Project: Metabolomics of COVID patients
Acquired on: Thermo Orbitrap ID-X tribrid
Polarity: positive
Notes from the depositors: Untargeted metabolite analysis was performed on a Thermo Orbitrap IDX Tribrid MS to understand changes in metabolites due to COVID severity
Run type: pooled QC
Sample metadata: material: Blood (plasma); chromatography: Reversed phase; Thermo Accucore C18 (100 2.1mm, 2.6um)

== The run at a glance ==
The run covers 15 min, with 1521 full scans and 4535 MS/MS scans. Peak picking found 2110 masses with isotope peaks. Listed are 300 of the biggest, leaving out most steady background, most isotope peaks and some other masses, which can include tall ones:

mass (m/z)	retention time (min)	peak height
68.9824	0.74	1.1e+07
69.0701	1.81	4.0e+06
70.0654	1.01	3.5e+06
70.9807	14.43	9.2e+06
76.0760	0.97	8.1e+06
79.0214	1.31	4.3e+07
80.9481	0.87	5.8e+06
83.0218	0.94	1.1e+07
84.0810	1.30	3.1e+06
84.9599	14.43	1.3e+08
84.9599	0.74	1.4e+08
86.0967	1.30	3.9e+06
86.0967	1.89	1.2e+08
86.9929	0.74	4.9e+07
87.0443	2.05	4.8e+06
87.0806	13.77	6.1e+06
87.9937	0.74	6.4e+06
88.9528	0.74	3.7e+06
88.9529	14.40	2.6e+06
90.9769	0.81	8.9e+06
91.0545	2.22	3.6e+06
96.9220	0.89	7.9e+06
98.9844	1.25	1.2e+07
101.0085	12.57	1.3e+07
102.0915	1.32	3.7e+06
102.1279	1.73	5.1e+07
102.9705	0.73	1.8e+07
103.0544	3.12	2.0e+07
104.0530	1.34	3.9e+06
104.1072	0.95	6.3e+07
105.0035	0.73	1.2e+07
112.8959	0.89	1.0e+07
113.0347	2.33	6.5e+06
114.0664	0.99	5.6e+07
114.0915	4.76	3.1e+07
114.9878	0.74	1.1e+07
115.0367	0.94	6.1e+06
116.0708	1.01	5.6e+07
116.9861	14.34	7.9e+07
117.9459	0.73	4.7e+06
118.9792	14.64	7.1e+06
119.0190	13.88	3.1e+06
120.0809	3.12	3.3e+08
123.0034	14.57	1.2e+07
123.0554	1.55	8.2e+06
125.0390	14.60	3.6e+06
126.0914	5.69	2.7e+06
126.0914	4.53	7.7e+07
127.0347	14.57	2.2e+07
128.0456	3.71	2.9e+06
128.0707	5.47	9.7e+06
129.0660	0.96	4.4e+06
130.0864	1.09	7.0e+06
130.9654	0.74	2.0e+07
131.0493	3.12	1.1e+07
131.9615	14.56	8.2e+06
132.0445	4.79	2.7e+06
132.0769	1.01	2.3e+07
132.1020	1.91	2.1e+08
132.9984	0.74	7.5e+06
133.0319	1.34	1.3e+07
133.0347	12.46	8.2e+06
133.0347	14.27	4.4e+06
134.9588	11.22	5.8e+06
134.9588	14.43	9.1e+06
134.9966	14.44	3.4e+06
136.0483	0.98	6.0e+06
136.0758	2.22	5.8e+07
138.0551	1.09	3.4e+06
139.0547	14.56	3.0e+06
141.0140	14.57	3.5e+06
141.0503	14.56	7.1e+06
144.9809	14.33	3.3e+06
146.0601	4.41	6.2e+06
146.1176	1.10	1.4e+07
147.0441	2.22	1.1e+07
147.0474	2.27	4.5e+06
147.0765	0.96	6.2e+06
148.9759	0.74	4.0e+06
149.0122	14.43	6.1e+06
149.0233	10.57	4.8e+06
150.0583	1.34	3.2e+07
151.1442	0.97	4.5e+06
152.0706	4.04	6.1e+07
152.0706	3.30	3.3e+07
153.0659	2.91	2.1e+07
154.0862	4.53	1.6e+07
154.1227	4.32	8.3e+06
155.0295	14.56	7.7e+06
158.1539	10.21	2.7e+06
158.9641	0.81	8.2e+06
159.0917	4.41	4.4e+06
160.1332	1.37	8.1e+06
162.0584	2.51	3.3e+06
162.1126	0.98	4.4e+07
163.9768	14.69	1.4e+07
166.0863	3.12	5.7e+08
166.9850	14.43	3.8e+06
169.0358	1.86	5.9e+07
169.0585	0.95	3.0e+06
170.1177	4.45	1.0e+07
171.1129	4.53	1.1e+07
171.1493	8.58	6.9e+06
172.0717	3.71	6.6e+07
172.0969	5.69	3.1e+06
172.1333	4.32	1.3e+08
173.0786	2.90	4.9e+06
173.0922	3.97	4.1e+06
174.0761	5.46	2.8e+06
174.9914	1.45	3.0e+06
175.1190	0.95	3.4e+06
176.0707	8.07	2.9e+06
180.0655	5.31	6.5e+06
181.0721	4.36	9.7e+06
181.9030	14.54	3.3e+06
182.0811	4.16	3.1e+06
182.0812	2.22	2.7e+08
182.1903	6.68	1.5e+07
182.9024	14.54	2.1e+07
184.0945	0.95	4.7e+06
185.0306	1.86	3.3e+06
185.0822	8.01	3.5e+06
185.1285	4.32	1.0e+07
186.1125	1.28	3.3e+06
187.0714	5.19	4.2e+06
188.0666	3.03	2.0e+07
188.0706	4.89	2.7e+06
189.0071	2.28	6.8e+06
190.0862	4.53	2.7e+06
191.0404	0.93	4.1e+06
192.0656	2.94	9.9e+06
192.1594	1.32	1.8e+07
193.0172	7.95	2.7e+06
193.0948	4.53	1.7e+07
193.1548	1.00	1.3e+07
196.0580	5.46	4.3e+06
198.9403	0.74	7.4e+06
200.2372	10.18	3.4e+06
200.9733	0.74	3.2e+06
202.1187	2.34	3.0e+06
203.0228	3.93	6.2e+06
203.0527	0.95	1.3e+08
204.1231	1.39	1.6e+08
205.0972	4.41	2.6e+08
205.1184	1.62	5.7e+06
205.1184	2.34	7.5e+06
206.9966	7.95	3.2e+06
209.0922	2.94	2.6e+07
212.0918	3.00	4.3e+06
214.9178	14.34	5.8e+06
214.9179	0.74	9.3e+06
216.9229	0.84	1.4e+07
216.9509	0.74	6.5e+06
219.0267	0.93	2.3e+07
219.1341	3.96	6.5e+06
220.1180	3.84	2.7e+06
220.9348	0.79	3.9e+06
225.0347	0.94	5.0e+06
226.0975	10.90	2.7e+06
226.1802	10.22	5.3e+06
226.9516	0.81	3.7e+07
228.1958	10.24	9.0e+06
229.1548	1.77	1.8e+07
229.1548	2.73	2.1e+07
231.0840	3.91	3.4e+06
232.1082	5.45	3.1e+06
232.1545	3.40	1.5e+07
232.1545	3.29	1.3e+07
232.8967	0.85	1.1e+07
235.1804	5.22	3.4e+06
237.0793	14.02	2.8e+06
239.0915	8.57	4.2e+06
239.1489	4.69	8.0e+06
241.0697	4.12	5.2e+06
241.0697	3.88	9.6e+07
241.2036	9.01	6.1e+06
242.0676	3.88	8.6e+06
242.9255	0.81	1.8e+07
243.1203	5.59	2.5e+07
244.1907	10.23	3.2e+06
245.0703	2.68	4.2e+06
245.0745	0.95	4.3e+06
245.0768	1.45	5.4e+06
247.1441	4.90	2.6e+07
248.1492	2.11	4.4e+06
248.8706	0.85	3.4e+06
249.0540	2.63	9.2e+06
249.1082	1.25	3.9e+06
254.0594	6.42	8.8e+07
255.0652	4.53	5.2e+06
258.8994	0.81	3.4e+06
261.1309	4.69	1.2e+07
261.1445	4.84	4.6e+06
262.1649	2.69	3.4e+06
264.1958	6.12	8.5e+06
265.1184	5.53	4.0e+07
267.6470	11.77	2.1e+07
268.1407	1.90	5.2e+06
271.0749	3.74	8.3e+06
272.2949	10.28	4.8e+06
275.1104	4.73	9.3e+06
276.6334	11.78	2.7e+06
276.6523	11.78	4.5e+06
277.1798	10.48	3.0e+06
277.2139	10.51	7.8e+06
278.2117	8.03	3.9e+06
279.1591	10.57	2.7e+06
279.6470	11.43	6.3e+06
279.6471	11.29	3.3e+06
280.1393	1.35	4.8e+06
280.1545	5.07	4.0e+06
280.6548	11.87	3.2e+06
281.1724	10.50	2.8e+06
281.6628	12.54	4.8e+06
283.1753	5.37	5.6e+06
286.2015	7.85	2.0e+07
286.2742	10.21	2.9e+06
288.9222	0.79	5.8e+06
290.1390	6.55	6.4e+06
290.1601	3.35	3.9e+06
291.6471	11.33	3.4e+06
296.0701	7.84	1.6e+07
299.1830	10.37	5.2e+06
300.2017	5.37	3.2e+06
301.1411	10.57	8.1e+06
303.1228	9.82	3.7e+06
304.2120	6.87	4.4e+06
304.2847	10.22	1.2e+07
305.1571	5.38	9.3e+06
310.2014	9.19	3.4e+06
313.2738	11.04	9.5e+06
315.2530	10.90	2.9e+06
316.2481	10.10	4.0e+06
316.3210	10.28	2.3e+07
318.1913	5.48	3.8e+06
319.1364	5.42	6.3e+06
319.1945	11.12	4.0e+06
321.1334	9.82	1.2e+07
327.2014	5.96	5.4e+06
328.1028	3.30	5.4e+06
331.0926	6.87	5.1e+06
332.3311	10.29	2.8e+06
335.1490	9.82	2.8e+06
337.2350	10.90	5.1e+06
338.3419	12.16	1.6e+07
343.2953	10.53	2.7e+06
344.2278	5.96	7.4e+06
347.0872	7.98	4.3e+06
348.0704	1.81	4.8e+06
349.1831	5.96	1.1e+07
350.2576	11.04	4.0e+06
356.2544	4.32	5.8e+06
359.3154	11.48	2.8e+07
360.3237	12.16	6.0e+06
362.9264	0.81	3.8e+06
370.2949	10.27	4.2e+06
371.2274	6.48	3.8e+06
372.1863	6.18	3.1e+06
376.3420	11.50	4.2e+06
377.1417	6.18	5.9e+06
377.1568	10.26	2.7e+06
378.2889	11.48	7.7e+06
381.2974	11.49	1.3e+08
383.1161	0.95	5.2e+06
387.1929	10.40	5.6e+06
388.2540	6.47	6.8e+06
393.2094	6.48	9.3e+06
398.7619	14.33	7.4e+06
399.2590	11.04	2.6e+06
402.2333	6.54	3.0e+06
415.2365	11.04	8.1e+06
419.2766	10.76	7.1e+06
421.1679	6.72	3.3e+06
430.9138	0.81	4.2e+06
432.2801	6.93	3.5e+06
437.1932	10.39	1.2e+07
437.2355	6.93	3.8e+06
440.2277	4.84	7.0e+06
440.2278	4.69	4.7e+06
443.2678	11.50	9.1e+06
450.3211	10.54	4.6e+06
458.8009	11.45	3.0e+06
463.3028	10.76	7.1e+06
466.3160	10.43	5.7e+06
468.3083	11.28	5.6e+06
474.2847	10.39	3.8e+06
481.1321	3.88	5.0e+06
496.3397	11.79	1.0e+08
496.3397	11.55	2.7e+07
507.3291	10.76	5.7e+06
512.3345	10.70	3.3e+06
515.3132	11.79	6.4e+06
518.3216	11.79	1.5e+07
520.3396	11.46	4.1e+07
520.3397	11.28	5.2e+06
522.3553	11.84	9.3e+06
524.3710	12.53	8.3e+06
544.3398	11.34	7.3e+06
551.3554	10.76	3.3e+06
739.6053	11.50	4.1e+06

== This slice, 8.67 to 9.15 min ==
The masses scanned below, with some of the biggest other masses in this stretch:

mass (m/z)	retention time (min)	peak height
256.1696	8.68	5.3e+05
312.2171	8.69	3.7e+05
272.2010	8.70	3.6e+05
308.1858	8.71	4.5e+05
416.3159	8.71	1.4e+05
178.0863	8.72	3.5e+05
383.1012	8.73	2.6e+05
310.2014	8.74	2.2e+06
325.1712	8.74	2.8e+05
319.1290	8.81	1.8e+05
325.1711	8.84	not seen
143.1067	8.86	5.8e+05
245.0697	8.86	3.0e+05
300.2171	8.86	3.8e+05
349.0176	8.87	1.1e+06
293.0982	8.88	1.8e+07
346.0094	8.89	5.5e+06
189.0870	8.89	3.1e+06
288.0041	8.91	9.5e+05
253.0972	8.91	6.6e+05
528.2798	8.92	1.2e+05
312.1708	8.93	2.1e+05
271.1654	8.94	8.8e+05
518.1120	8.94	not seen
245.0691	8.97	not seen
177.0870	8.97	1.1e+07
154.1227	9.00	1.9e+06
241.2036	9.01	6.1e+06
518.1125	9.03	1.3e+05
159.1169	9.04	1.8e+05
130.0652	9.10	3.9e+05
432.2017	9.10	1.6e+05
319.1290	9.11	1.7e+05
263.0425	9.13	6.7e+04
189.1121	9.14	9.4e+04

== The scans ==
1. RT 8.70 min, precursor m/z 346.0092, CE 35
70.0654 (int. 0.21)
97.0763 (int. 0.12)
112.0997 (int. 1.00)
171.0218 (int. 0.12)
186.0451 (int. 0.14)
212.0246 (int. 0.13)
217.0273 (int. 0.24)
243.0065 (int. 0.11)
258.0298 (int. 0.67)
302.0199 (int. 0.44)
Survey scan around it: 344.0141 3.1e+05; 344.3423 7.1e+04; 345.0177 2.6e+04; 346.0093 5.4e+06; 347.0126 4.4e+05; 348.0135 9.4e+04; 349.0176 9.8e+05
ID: Mass differences fit CO2 to 302.0199. Low-mass fragments fit 97.0763 C5H9N2+, 70.0654 C4H8N+.

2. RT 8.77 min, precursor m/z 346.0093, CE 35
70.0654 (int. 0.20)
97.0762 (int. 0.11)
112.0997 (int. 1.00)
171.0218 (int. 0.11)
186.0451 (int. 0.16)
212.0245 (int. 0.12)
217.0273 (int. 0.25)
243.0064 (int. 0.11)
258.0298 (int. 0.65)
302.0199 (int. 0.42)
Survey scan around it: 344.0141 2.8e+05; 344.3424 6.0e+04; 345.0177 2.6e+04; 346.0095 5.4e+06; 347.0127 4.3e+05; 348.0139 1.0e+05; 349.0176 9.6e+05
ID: Mass differences fit CO2 to 302.0199. Low-mass fragments fit 97.0762 C5H9N2+, 70.0654 C4H8N+.

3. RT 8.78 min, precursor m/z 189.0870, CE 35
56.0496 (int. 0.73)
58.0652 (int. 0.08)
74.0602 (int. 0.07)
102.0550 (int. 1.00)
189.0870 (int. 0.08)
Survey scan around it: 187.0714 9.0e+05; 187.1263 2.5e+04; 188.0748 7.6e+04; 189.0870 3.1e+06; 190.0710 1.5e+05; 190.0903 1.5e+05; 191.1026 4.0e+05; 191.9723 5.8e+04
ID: [M+H]+ of C7H12N2O4; best candidate, uncertain: 2-[3-(carboxymethyl)imidazolidin-1-yl]acetic acid, O=C(O)CN1CCN(CC(=O)O)C1. Class: Carboxylic acids and derivatives.
Ranked candidates for C7H12N2O4 [M+H]+: 2-[3-(carboxymethyl)imidazolidin-1-yl]acetic acid, O=C(O)CN1CCN(CC(=O)O)C1, p=0.62; not listed, p=0.38
Peak assignments: 56.0496 C3H6N+; 58.0652 C3H8N+; 74.0602 C3H8NO+; 102.0550 C4H8NO2+ loss of C3H5NO2; 189.0870 precursor

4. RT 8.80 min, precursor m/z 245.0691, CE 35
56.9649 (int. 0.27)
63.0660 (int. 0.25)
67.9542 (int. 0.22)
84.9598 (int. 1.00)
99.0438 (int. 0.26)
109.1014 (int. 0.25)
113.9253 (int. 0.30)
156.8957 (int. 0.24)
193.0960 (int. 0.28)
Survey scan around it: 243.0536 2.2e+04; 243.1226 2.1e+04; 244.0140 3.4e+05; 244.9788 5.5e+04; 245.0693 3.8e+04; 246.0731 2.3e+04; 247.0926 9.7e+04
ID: Low-mass fragments fit 109.1014 C8H13+, 99.0438 C5H7O2+. The spectrum may be mixed.

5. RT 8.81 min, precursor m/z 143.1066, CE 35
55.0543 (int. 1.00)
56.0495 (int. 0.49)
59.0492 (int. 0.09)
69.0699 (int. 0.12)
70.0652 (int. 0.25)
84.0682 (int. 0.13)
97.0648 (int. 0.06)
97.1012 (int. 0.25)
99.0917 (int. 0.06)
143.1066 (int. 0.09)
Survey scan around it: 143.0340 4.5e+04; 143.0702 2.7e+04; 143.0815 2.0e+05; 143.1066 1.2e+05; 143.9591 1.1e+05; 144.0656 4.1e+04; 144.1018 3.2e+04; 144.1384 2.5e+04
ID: Low-mass fragments fit 99.0917 C5H11N2+, 97.1012 C7H13+, 97.0648 C6H9O+, 70.0652 C4H8N+, 69.0699 C5H9+, 59.0492 C3H7O+, 55.0543 C4H7+. The spectrum may be mixed.

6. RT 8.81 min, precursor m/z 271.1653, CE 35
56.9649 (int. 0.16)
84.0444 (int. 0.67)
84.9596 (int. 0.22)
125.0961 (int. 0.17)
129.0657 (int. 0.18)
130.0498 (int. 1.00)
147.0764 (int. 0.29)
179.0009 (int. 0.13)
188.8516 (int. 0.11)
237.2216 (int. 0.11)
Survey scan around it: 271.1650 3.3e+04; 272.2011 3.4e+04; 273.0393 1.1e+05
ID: C13H23N2O4+; most likely C13H22N2O4 as [M+H]+. No structure assigned. Class: Carboxylic acids and derivatives.
Peak assignments: 84.0444 C4H6NO+; 125.0961 C8H13O+; 129.0657 C5H9N2O2+; 130.0498 C5H8NO3+; 147.0764 C5H11N2O3+

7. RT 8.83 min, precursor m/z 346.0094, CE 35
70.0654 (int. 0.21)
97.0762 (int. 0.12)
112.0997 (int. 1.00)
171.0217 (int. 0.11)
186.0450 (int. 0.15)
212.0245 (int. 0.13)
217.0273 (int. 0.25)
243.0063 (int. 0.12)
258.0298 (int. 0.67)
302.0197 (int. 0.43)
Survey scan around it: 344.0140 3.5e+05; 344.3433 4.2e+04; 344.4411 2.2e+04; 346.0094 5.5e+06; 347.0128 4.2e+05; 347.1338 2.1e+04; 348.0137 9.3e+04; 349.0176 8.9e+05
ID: Mass differences fit CO2 to 302.0197. Low-mass fragments fit 97.0762 C5H9N2+, 70.0654 C4H8N+.

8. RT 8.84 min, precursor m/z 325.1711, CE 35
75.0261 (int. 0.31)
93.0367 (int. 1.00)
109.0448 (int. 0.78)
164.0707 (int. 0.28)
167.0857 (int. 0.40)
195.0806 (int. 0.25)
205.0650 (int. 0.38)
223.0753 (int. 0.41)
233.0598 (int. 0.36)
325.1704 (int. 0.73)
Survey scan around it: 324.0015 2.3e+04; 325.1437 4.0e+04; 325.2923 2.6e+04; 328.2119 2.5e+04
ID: Composition C20H22FN2O+; not identified further. Some main peaks are unassigned, so the spectrum may be mixed.

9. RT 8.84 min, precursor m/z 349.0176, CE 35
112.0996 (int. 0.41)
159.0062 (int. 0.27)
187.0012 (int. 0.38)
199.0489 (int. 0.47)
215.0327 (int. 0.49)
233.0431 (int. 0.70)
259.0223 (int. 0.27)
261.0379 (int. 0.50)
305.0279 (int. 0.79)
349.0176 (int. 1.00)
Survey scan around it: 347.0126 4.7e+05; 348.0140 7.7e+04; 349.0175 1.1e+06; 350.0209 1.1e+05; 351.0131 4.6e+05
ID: Mass differences fit CO2 to 305.0279.

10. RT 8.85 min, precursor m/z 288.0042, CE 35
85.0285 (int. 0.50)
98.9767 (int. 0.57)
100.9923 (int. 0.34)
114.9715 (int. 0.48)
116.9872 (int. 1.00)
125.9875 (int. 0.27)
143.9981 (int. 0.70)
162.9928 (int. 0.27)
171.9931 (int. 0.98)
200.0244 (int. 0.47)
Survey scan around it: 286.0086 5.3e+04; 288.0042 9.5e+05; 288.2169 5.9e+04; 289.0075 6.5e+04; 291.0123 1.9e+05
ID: Low-mass fragments fit 85.0285 C4H5O2+.

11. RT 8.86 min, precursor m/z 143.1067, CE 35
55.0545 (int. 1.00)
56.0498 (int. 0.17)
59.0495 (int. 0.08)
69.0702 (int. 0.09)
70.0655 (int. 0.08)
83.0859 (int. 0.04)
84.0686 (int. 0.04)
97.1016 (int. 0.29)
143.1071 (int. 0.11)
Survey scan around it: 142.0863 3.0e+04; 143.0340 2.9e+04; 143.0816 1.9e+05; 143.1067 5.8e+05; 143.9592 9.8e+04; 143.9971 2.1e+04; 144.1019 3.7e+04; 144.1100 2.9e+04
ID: C8H15O2+; most likely C8H14O2 as [M+H]+. No structure assigned.
Peak assignments: 55.0545 C4H7+ loss of C4H8O2; 59.0495 C3H7O+ loss of C5H8O; 69.0702 C5H9+ loss of C3H6O2; 83.0859 C6H11+ loss of C2H4O2; 97.1016 C7H13+ loss of CH2O2; 143.1071 precursor

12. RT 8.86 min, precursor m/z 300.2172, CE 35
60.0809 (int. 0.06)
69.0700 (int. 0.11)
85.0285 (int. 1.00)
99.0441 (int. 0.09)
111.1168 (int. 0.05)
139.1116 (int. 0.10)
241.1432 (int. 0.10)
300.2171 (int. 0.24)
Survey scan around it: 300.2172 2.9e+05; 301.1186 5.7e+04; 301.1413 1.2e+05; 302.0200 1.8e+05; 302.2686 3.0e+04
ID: CAR 9:1, C16H29NO4, [M+H]+; acylcarnitine by its class-specific fragments.
Peak assignments: 60.0809 C3H10N+; 69.0700 C5H9+; 85.0285 C4H5O2+; 99.0441 C5H7O2+; 111.1168 C8H15+; 139.1116 C9H15O+; 241.1432 C13H21O4+ loss of C3H9N; 300.2171 precursor

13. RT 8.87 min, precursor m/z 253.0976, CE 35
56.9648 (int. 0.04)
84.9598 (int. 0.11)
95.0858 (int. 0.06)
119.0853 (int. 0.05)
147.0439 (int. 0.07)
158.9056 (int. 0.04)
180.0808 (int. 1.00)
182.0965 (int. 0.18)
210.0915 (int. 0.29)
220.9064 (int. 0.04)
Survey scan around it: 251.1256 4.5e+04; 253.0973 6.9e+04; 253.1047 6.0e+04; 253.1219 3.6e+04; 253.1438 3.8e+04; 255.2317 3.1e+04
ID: [M+H]+ of C15H12N2O2; best candidate, uncertain: Oxcarbazepine, NC(=O)N1c2ccccc2CC(=O)c2ccccc21. Class: Benzazepines. The spectrum may be mixed.
Ranked candidates for C15H12N2O2 [M+H]+: Oxcarbazepine, NC(=O)N1c2ccccc2CC(=O)c2ccccc21, p=0.58; Carbamazepine-10,11-epoxide, NC(=O)N1c2ccccc2C2OC2c2ccccc21, p=0.19; not listed, p=0.23
Peak assignments: 147.0439 C9H7O2+; 180.0808 C13H10N+ loss of C2H3NO2; 182.0965 C13H12N+ loss of C2HNO2; 210.0915 C14H12NO+ loss of HNCO

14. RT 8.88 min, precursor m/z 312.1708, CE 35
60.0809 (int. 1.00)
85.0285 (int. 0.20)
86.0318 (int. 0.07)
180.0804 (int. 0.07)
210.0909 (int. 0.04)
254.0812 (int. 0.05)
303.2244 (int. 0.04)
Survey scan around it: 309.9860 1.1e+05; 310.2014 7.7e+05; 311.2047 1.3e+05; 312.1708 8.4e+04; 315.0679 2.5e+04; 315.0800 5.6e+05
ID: Tentative composition C18H22N3O2+.
Peak assignments: 60.0809 C3H10N+; 85.0285 C4H5O2+; 180.0804 C13H10N+; 210.0909 C14H12NO+

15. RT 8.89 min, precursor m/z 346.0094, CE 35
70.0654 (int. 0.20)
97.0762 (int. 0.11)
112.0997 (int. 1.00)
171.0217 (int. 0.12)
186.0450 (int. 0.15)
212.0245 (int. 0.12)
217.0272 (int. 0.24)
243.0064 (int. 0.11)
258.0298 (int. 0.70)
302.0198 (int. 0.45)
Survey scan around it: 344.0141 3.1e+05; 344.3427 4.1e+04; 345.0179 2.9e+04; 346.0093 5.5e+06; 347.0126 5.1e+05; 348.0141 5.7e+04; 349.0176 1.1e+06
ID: Mass differences fit CO2 to 302.0198. Low-mass fragments fit 97.0762 C5H9N2+, 70.0654 C4H8N+.

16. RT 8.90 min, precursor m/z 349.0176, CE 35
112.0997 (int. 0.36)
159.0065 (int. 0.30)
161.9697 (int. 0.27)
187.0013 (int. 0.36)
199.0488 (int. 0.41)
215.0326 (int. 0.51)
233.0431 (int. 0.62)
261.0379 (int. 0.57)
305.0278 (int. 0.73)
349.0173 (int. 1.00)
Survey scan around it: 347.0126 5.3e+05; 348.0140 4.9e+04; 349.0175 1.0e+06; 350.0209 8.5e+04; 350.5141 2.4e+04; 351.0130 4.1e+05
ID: Mass differences fit CO2 to 305.0278.

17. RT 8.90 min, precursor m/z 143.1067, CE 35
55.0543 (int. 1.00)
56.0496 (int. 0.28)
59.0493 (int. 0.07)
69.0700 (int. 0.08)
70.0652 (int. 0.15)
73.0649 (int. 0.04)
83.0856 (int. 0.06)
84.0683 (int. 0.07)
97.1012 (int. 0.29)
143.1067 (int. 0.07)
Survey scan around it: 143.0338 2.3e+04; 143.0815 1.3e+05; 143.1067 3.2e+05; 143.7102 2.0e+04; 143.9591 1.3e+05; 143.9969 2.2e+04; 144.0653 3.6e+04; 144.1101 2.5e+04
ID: Mass differences fit CH2O2 to 97.1012. Low-mass fragments fit 97.1012 C7H13+, 83.0856 C6H11+, 70.0652 C4H8N+, 69.0700 C5H9+, 59.0493 C3H7O+, 55.0543 C4H7+.

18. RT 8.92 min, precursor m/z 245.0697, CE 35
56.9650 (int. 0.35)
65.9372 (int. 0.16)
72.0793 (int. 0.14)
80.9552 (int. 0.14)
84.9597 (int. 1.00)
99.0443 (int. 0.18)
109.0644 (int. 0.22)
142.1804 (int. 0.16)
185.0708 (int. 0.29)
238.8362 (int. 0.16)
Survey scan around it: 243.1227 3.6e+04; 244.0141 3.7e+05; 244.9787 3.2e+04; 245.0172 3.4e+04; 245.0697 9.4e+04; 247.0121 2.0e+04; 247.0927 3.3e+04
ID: Low-mass fragments fit 109.0644 C7H9O+, 99.0443 C5H7O2+.

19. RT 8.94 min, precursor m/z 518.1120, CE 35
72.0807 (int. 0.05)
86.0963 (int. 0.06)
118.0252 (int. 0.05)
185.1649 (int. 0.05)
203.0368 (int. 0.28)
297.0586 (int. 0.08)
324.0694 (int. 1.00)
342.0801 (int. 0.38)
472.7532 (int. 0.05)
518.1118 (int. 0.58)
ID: Tentatively 1-hydroxymidazolam beta-glucuronide, O=C(O)C1OC(OCc2ncc3n2-c2ccc(Cl)cc2C(c2ccccc2F)=NC3)C(O)C(O)C1O or a related isomer (C24H21ClFN3O7, [M+H]+).
Peak assignments: 72.0807 C4H10N+; 86.0963 C5H12N+; 203.0368 C11H8ClN2+; 297.0586 C17H11ClFN2+; 324.0694 C18H12ClFN3+; 342.0801 C18H14ClFN3O+; 518.1118 precursor

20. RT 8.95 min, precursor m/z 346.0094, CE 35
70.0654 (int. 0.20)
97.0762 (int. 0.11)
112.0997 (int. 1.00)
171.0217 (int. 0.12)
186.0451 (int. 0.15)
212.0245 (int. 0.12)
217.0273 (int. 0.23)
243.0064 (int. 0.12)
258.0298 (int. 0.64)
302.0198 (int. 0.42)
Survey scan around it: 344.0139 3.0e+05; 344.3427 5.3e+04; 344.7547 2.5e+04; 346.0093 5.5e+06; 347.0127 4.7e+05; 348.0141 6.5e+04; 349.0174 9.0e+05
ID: Mass differences fit CO2 to 302.0198. Low-mass fragments fit 97.0762 C5H9N2+, 70.0654 C4H8N+.

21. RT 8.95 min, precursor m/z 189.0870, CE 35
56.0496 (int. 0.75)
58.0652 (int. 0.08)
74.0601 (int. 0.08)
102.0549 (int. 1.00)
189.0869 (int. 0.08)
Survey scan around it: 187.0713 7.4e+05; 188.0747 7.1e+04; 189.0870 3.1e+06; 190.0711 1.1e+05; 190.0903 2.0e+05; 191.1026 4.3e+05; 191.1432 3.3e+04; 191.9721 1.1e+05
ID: [M+H]+ of C7H12N2O4; best candidate, uncertain: 2-[3-(carboxymethyl)imidazolidin-1-yl]acetic acid, O=C(O)CN1CCN(CC(=O)O)C1. Class: Carboxylic acids and derivatives.
Ranked candidates for C7H12N2O4 [M+H]+: 2-[3-(carboxymethyl)imidazolidin-1-yl]acetic acid, O=C(O)CN1CCN(CC(=O)O)C1, p=0.62; not listed, p=0.38
Peak assignments: 56.0496 C3H6N+; 58.0652 C3H8N+; 74.0601 C3H8NO+; 102.0549 C4H8NO2+ loss of C3H5NO2; 189.0869 precursor

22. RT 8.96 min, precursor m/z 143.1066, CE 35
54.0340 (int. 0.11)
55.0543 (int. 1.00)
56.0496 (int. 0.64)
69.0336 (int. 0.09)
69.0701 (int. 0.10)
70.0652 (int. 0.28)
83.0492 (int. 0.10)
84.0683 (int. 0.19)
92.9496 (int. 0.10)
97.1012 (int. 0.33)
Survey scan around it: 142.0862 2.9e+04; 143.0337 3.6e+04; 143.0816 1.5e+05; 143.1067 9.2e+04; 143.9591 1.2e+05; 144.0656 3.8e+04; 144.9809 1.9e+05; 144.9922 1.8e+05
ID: Mass differences fit CH2O2 to 97.1012. Low-mass fragments fit 97.1012 C7H13+, 83.0492 C5H7O+, 70.0652 C4H8N+, 69.0701 C5H9+, 69.0336 C4H5O+, 55.0543 C4H7+. The spectrum may be mixed.

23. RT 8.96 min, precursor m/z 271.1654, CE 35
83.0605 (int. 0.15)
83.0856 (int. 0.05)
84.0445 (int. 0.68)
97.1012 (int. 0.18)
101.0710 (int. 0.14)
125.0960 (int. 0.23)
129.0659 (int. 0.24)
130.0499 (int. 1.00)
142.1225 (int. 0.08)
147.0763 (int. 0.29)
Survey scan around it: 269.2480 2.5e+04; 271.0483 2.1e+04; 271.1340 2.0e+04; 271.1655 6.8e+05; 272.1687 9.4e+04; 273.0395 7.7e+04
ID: C13H23N2O4+; most likely C13H22N2O4 as [M+H]+. No structure assigned. Class: Carboxylic acids and derivatives.
Peak assignments: 83.0605 C4H7N2+; 83.0856 C6H11+; 84.0445 C4H6NO+; 97.1012 C7H13+; 101.0710 C4H9N2O+; 125.0960 C8H13O+; 129.0659 C5H9N2O2+; 130.0499 C5H8NO3+; 142.1225 C8H16NO+; 147.0763 C5H11N2O3+

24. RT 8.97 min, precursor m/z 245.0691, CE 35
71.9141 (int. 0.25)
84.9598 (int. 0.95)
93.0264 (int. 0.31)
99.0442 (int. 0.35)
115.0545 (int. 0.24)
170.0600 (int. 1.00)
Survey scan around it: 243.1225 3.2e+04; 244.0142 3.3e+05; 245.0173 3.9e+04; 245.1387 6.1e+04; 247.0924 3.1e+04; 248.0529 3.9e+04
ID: Low-mass fragments fit 115.0545 C9H7+, 99.0442 C5H7O2+.

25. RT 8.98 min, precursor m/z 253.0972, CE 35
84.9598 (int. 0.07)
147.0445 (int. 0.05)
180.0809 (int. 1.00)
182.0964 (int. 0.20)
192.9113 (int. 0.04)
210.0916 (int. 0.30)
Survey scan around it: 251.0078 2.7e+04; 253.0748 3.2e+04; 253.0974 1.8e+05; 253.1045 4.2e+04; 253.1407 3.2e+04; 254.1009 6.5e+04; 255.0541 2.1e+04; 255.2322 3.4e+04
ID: [M+H]+ of C15H12N2O2; best candidate, uncertain: Oxcarbazepine, NC(=O)N1c2ccccc2CC(=O)c2ccccc21. Class: Benzazepines.
Ranked candidates for C15H12N2O2 [M+H]+: Oxcarbazepine, NC(=O)N1c2ccccc2CC(=O)c2ccccc21, p=0.59; Carbamazepine-10,11-epoxide, NC(=O)N1c2ccccc2C2OC2c2ccccc21, p=0.19; not listed, p=0.22
Peak assignments: 147.0445 C9H7O2+; 180.0809 C13H10N+ loss of C2H3NO2; 182.0964 C13H12N+ loss of C2HNO2; 210.0916 C14H12NO+ loss of HNCO

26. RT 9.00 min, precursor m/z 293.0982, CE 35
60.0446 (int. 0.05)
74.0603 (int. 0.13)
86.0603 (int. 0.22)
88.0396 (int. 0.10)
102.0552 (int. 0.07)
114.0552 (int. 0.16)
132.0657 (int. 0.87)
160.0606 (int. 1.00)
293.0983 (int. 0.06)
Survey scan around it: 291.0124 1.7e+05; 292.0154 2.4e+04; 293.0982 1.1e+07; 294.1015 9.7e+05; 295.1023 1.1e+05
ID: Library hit: EDTA; C10H16N2O8; [M+H]+; O=C(O)CN(CCN(CC(=O)O)CC(=O)O)CC(=O)O. Compound class: Carboxylic acids and derivatives.
Peak assignments: 60.0446 C2H6NO+; 74.0603 C3H8NO+; 86.0603 C4H8NO+; 88.0396 C3H6NO2+; 102.0552 C4H8NO2+; 114.0552 C5H8NO2+; 132.0657 C5H10NO3+; 160.0606 C6H10NO4+; 293.0983 precursor

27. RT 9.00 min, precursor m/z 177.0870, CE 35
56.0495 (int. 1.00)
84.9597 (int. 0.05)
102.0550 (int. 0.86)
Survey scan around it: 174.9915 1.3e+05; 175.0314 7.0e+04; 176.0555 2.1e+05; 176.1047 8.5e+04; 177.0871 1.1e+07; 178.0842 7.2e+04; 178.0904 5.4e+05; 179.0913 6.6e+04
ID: C6H13N2O4+; most likely C6H12N2O4 as [M+H]+. No structure assigned. Class: Carboxylic acids and derivatives.
Ranked candidates for C6H12N2O4 [M+H]+: Ethylenediaminediacetic acid, O=C(O)CNCCNCC(=O)O, p=0.41; 2-[2-aminoethyl(carboxymethyl)amino]acetic acid, NCCN(CC(=O)O)CC(=O)O, p=0.11; not listed, p=0.48
Peak assignments: 56.0495 C3H6N+; 102.0550 C4H8NO2+ loss of C2H5NO2

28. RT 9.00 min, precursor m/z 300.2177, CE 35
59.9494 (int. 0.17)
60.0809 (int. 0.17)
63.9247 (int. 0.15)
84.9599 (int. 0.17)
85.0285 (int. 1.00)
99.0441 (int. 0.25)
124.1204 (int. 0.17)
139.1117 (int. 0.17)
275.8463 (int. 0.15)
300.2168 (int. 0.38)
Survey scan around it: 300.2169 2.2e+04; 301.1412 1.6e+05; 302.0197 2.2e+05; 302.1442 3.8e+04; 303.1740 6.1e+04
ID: Tentative composition C16H30NO4+.
Peak assignments: 60.0809 C3H10N+; 85.0285 C4H5O2+; 99.0441 C5H7O2+; 139.1117 C9H15O+; 300.2168 precursor

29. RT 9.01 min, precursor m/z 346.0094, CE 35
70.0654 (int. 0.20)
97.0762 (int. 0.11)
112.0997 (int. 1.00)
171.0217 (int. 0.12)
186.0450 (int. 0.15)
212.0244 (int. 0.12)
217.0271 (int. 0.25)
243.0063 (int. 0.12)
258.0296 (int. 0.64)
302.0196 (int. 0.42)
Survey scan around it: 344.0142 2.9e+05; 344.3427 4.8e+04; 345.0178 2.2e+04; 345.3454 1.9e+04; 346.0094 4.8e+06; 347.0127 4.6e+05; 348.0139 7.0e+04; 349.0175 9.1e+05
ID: Mass differences fit CO2 to 302.0196. Low-mass fragments fit 97.0762 C5H9N2+, 70.0654 C4H8N+.

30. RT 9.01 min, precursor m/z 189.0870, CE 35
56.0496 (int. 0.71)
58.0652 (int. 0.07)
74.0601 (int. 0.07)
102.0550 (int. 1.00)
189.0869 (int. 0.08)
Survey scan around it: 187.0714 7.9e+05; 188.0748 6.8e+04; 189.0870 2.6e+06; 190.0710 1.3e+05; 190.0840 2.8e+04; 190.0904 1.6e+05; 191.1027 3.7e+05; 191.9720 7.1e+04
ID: [M+H]+ of C7H12N2O4; best candidate, uncertain: 2-[3-(carboxymethyl)imidazolidin-1-yl]acetic acid, O=C(O)CN1CCN(CC(=O)O)C1. Class: Carboxylic acids and derivatives.
Ranked candidates for C7H12N2O4 [M+H]+: 2-[3-(carboxymethyl)imidazolidin-1-yl]acetic acid, O=C(O)CN1CCN(CC(=O)O)C1, p=0.62; not listed, p=0.38
Peak assignments: 56.0496 C3H6N+; 58.0652 C3H8N+; 74.0601 C3H8NO+; 102.0550 C4H8NO2+ loss of C3H5NO2; 189.0869 precursor

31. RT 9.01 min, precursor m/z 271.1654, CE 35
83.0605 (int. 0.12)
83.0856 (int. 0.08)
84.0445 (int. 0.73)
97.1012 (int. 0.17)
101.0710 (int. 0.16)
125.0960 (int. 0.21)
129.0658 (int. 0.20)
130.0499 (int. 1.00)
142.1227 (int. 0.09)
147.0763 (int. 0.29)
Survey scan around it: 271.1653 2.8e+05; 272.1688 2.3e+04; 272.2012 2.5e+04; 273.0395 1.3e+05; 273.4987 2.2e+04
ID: C13H23N2O4+; most likely C13H22N2O4 as [M+H]+. No structure assigned. Class: Carboxylic acids and derivatives.
Peak assignments: 83.0605 C4H7N2+; 83.0856 C6H11+; 84.0445 C4H6NO+; 97.1012 C7H13+; 101.0710 C4H9N2O+; 125.0960 C8H13O+; 129.0658 C5H9N2O2+; 130.0499 C5H8NO3+; 142.1227 C8H16NO+; 147.0763 C5H11N2O3+

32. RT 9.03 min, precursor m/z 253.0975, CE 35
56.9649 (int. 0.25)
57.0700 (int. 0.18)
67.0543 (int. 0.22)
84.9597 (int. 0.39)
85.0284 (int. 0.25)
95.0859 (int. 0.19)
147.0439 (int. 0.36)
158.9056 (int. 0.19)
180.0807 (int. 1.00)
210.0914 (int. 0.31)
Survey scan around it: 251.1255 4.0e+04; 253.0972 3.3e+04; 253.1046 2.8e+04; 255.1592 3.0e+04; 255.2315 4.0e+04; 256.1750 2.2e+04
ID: [M+H]+ of C15H12N2O2; best candidate, uncertain: Oxcarbazepine, NC(=O)N1c2ccccc2CC(=O)c2ccccc21. Class: Benzazepines. This scan alone may not settle the call.
Ranked candidates for C15H12N2O2 [M+H]+: Oxcarbazepine, NC(=O)N1c2ccccc2CC(=O)c2ccccc21, p=0.57; Carbamazepine-10,11-epoxide, NC(=O)N1c2ccccc2C2OC2c2ccccc21, p=0.17; not listed, p=0.26
Peak assignments: 67.0543 C5H7+; 85.0284 C4H5O2+; 147.0439 C9H7O2+; 180.0807 C13H10N+ loss of C2H3NO2; 210.0914 C14H12NO+ loss of HNCO

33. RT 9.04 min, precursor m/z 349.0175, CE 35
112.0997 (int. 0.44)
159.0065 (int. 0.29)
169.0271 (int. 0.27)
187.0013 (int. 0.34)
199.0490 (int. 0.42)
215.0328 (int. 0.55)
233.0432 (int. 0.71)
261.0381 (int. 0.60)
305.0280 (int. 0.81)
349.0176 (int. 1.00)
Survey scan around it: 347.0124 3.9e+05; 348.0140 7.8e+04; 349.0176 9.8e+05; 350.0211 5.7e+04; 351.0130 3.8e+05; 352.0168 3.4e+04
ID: Mass differences fit CO2 to 305.0280.

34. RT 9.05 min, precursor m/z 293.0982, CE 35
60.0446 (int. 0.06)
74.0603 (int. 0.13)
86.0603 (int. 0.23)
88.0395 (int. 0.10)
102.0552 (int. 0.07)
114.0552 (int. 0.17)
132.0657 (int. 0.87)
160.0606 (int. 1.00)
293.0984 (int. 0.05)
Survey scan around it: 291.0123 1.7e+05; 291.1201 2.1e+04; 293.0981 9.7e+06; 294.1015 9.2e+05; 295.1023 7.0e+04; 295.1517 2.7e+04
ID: C10H16N2O8, seen as [M+H]+. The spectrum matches EDTA, O=C(O)CN(CCN(CC(=O)O)CC(=O)O)CC(=O)O (MSI level 2).
Peak assignments: 60.0446 C2H6NO+; 74.0603 C3H8NO+; 86.0603 C4H8NO+; 88.0395 C3H6NO2+; 102.0552 C4H8NO2+; 114.0552 C5H8NO2+; 132.0657 C5H10NO3+; 160.0606 C6H10NO4+; 293.0984 precursor

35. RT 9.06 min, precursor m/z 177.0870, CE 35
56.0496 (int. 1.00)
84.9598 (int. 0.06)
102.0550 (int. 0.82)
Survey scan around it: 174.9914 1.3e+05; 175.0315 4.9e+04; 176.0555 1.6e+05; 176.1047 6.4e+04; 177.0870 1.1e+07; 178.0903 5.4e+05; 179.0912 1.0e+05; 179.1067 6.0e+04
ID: C6H13N2O4+; most likely C6H12N2O4 as [M+H]+. No structure assigned. Class: Carboxylic acids and derivatives.
Ranked candidates for C6H12N2O4 [M+H]+: Ethylenediaminediacetic acid, O=C(O)CNCCNCC(=O)O, p=0.41; 2-amino-3-(carboxymethylamino)butanoic acid, CC(NCC(=O)O)C(N)C(=O)O, p=0.05; 2-amino-4-(carboxymethylamino)butanoic acid, NC(CCNCC(=O)O)C(=O)O (in silico), p=0.03; not listed, p=0.51
Peak assignments: 56.0496 C3H6N+; 102.0550 C4H8NO2+ loss of C2H5NO2

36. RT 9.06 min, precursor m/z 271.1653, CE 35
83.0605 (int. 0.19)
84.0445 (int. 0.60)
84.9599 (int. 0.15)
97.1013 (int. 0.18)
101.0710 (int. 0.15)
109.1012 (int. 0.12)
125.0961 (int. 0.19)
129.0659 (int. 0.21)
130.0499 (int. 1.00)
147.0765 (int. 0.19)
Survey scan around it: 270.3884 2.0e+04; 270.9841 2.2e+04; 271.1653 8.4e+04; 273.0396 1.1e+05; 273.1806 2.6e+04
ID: C13H23N2O4+; most likely C13H22N2O4 as [M+H]+. No structure assigned.
Peak assignments: 83.0605 C4H7N2+; 84.0445 C4H6NO+; 97.1013 C7H13+; 101.0710 C4H9N2O+; 109.1012 C8H13+; 125.0961 C8H13O+; 129.0659 C5H9N2O2+; 130.0499 C5H8NO3+; 147.0765 C5H11N2O3+

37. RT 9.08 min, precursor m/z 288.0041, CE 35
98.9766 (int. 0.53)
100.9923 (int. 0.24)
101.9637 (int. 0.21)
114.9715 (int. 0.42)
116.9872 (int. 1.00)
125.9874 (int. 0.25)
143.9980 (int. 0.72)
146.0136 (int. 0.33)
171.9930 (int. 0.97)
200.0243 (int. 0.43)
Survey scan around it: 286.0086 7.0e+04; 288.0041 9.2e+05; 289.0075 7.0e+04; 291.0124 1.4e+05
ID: No annotation.

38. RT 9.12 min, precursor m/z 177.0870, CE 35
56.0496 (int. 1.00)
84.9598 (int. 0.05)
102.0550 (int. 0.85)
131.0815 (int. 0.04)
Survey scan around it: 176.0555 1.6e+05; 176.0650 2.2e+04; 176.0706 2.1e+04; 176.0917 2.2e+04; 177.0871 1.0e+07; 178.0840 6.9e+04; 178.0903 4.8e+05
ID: C6H13N2O4+; most likely C6H12N2O4 as [M+H]+. No structure assigned.
Ranked candidates for C6H12N2O4 [M+H]+: Ethylenediaminediacetic acid, O=C(O)CNCCNCC(=O)O, p=0.41; 2-amino-3-(carboxymethylamino)butanoic acid, CC(NCC(=O)O)C(N)C(=O)O, p=0.05; 2-amino-4-(carboxymethylamino)butanoic acid, NC(CCNCC(=O)O)C(=O)O (in silico), p=0.03; not listed, p=0.51
Peak assignments: 56.0496 C3H6N+; 102.0550 C4H8NO2+ loss of C2H5NO2; 131.0815 C5H11N2O2+ loss of CH2O2

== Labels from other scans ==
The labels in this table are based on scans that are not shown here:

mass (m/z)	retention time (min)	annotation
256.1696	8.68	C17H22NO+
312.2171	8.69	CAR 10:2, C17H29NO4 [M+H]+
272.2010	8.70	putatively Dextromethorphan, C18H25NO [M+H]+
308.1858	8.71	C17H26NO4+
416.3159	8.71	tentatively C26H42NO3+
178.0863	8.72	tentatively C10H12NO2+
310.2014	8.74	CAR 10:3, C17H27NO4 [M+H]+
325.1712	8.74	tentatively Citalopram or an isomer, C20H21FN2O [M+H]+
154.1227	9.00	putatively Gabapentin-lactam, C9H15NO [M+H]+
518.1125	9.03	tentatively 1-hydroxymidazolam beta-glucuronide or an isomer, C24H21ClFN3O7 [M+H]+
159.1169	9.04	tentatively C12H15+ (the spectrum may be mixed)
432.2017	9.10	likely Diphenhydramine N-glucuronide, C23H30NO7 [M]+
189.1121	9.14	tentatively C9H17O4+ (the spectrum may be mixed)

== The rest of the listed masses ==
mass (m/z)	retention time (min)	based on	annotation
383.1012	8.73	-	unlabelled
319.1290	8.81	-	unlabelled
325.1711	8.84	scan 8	probably C20H22FN2O+ (the spectrum may be mixed) (not in the survey scan, so doubtful)
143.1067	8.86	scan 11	probably C8H14O2 [M+H]+
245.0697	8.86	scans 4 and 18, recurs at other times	unlabelled (perhaps background, or a peak's tail)
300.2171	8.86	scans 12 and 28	CAR 9:1, C16H29NO4 [M+H]+
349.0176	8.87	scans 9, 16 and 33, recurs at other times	unlabelled (perhaps background, or a peak's tail)
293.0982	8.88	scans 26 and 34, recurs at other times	putatively EDTA, C10H16N2O8 [M+H]+, usually a lab contaminant (perhaps background, or a peak's tail)
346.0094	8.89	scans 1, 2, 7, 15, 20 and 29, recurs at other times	unlabelled (perhaps background, or a peak's tail)
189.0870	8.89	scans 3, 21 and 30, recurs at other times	tentatively 2-[3-(carboxymethyl)imidazolidin-1-yl]acetic acid, C7H12N2O4 [M+H]+ (perhaps background, or a peak's tail)
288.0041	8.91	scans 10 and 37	unlabelled
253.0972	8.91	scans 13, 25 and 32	tentatively Oxcarbazepine, C15H12N2O2 [M+H]+ (the spectrum may be mixed)
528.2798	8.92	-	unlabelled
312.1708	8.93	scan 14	tentatively C18H22N3O2+
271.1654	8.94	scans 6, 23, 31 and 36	probably C13H22N2O4 [M+H]+
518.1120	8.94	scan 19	tentatively 1-hydroxymidazolam beta-glucuronide or an isomer, C24H21ClFN3O7 [M+H]+ (not in the survey scan, so doubtful)
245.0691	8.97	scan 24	unlabelled
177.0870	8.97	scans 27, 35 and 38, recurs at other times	probably C6H12N2O4 [M+H]+ (perhaps background, or a peak's tail)
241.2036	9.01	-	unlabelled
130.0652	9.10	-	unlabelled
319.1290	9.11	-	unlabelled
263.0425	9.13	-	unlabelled